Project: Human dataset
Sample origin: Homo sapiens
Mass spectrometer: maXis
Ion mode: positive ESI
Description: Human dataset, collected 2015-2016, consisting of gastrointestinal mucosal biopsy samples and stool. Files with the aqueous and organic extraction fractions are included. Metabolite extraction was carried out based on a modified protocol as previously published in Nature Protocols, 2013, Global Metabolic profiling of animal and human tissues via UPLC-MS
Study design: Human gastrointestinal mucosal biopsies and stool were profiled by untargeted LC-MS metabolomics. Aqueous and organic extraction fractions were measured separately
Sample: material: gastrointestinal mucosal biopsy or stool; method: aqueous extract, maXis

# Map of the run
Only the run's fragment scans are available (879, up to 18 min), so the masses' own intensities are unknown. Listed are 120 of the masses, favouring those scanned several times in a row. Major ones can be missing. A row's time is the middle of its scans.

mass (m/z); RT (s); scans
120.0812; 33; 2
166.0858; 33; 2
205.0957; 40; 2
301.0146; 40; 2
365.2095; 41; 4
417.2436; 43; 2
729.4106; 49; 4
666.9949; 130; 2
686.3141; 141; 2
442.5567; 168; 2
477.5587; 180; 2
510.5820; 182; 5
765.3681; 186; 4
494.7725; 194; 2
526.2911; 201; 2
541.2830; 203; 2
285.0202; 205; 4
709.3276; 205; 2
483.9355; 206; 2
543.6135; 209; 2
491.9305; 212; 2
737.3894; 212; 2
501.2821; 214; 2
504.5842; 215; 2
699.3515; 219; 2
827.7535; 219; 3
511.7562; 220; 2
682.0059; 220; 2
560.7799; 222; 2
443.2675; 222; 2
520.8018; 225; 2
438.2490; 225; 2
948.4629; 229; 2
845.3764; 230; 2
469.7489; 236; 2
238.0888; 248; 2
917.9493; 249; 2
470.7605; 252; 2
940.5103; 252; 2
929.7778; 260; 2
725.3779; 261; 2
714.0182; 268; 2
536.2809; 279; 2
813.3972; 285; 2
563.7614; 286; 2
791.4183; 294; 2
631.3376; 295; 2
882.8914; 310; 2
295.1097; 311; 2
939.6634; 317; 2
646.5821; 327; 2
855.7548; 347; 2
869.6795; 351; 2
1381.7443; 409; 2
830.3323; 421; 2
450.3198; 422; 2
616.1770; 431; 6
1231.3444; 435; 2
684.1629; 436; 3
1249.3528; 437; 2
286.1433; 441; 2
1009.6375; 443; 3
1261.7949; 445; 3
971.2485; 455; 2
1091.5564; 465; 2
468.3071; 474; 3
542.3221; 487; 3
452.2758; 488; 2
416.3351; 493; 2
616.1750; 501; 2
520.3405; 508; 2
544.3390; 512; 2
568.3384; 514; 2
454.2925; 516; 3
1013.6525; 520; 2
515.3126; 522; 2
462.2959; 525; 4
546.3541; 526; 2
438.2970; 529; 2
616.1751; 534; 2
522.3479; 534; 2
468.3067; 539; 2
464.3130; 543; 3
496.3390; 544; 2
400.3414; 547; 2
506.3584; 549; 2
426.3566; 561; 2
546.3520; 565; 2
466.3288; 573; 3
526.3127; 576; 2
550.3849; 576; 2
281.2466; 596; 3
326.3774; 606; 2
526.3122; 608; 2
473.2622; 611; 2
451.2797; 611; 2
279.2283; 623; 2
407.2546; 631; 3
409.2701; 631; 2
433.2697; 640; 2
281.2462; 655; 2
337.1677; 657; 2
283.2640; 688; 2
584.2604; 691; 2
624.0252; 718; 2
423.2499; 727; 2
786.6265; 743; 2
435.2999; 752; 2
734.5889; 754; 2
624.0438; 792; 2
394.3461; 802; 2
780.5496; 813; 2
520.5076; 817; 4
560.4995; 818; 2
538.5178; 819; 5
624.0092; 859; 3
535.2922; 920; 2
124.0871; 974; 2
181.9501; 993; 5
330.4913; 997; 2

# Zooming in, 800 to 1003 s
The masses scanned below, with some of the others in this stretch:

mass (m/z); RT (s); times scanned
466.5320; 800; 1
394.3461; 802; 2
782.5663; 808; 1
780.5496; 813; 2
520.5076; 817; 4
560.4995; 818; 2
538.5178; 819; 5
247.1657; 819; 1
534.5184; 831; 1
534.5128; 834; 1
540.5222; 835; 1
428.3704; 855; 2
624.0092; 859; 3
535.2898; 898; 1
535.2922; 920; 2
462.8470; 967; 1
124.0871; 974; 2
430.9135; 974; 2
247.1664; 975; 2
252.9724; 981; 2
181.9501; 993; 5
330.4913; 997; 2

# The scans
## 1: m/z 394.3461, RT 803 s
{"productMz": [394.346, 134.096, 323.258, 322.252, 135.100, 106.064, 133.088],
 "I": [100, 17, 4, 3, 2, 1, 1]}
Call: Tentatively DODPA, CC(C)(C)CC(C)(C)c1ccc(Nc2ccc(C(C)(C)CC(C)(C)C)cc2)cc1 (C28H43N, [M+H]+). Class: Benzene and substituted derivatives.
Ranked candidates for C28H43N [M+H]+: 0.57 DODPA, CC(C)(C)CC(C)(C)c1ccc(Nc2ccc(C(C)(C)CC(C)(C)C)cc2)cc1 | 0.12 CCCCCC(C)(C)c1ccc(Nc2ccc(C(C)(C)CCCCC)cc2)cc1 | 0.04 CCC(C)(C)C(C)(C)c1ccc(Nc2ccc(C(C)(C)C(C)(C)CC)cc2)cc1 | 0.27 not listed
Assigned peaks: m/z 394.346 C28H44N+ (precursor) | m/z 323.258 C23H33N+• | m/z 322.252 C23H32N+ (C5H12 lost) | m/z 134.096 C9H12N+ | m/z 106.064 C7H8N+

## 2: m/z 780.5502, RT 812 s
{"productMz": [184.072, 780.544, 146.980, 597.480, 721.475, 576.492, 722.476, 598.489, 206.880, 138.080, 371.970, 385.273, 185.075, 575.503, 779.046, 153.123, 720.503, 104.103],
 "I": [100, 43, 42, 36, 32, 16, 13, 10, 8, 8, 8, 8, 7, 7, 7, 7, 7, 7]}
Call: Likely formula C44H78NO8P ([M+H]+, ion C44H79NO8P+). Class: Glycerophospholipids.
Assigned peaks: m/z 780.544 C44H79NO8P+ (precursor) | m/z 721.475 C41H70O8P+ (C3H9N lost) | m/z 575.503 C37H67O4+ | m/z 184.072 C5H15NO4P+

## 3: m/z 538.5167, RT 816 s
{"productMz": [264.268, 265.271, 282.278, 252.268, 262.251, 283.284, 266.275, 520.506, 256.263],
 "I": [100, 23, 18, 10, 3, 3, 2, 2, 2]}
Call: ceramide; Cer 18:1;O2/16:0; C34H67NO3; [M+H]+.
Assigned peaks: m/z 282.278 C18H36NO+ | m/z 264.268 C18H34N+ | m/z 252.268 C17H34N+

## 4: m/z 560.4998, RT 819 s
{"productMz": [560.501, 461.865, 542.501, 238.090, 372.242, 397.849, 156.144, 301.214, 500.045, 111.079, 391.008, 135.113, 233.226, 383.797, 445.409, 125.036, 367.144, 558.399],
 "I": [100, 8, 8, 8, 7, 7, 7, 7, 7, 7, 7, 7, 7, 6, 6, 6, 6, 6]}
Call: Elutes with scan 3, and the two masses fit one molecule, C34H67NO3, as [M+H]+ there and [M+Na]+ here. So this ion is probably C34H67NNaO3+.

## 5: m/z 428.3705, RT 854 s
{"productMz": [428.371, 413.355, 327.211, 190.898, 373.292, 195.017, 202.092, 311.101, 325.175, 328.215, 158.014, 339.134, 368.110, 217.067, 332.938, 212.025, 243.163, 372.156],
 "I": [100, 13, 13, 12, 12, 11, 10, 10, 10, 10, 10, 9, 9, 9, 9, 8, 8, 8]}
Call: Ion formula probably C25H50NO4+. This scan alone may not settle the call.

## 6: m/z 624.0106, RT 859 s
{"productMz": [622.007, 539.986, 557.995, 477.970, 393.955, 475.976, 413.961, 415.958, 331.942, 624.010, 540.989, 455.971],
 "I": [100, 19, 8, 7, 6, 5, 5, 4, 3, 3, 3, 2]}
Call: Reads as inorganic or metal-containing ion.

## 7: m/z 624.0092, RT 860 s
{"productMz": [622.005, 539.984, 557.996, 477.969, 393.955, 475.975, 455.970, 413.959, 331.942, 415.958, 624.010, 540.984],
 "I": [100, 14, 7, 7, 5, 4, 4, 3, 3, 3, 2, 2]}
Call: Reads as inorganic or metal-containing ion.

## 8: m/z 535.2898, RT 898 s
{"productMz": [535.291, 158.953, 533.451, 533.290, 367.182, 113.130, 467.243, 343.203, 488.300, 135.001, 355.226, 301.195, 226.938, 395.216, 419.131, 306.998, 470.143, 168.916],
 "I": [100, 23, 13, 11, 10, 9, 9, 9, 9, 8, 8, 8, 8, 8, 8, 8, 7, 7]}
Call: Precursor loses C6H12O6 to 355.226.

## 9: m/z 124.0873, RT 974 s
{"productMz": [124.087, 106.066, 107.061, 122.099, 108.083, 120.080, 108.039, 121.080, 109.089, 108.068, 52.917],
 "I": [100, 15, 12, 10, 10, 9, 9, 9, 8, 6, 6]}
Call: The ion is C6H10N3+. This scan alone may not settle the call.

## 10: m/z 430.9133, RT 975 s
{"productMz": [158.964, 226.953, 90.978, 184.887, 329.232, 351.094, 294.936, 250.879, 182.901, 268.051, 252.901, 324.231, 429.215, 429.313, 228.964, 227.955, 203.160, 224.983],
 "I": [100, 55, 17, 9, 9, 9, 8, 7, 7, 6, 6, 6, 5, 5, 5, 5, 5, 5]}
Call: Reads as salt cluster ion.

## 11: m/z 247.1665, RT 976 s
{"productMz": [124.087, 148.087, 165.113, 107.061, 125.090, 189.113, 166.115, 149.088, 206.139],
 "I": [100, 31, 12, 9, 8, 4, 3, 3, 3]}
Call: Ion formula probably C12H19N6+.
Assigned peaks: m/z 189.113 C10H13N4+ (C2H6N2 lost) | m/z 165.113 C8H13N4+ (C4H6N2 lost) | m/z 148.087 C8H10N3+ (C4H9N3 lost) | m/z 124.087 C6H10N3+ | m/z 107.061 C6H7N2+

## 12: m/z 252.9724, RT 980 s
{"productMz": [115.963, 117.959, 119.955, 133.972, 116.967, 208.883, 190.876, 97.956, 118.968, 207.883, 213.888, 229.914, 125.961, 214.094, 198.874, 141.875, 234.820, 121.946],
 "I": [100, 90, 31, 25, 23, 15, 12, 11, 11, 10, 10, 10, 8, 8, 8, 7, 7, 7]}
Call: Reads as inorganic or metal-containing ion.

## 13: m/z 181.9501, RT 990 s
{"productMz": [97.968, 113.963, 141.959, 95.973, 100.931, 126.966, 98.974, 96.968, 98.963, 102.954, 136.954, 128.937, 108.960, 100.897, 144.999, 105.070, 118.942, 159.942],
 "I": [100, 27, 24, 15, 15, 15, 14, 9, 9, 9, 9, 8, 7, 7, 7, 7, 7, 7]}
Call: Reads as inorganic or metal-containing ion.

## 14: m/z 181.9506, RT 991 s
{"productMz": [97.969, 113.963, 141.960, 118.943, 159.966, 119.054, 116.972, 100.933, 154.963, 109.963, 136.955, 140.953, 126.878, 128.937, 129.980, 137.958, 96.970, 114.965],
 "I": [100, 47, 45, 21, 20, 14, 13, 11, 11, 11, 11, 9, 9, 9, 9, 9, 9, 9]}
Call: Reads as inorganic or metal-containing ion. This scan alone may not settle the call.

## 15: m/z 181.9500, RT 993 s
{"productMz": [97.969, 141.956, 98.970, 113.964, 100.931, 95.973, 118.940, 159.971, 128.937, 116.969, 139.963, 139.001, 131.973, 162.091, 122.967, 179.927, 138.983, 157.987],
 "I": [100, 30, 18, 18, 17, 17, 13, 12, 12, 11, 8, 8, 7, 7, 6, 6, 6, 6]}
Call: Reads as inorganic or metal-containing ion.

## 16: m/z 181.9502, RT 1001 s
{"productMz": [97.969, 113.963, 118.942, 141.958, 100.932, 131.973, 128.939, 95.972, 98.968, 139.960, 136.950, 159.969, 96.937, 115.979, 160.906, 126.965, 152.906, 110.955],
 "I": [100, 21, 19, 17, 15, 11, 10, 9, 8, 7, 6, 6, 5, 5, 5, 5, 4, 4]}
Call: Reads as inorganic or metal-containing ion.

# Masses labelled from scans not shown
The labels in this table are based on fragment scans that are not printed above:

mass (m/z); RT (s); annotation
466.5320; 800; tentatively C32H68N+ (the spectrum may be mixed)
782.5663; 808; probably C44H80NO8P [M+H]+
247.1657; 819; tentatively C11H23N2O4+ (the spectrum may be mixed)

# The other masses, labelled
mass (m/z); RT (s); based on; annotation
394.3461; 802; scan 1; tentatively DODPA, C28H43N [M+H]+, usually a lab contaminant
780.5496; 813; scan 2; probably C44H78NO8P [M+H]+
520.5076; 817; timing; probably [M+H-H2O]+ of the molecule that gives 538.5178 (Cer 18:1;O2/16:0)
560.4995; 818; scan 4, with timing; probably [M+Na]+ of the molecule that gives 538.5178 (Cer 18:1;O2/16:0)
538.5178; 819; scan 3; Cer 18:1;O2/16:0, C34H67NO3 [M+H]+
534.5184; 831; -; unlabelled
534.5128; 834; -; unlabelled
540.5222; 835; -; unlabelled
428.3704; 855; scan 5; tentatively C25H50NO4+
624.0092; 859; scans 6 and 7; probably an inorganic or metal-containing ion
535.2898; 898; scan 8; unlabelled
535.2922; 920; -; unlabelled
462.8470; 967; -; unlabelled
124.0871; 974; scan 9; probably C6H10N3+
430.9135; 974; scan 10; probably a salt cluster ion
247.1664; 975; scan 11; tentatively C12H19N6+
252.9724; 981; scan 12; probably an inorganic or metal-containing ion
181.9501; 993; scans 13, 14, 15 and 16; probably an inorganic or metal-containing ion
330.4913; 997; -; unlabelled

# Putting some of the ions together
- At 819 s, 3 masses probably come from one molecule, Cer 18:1;O2/16:0 (C34H67NO3): 538.5178 [M+H]+, 560.4995 [M+Na]+ and 520.5076 [M+H-H2O]+.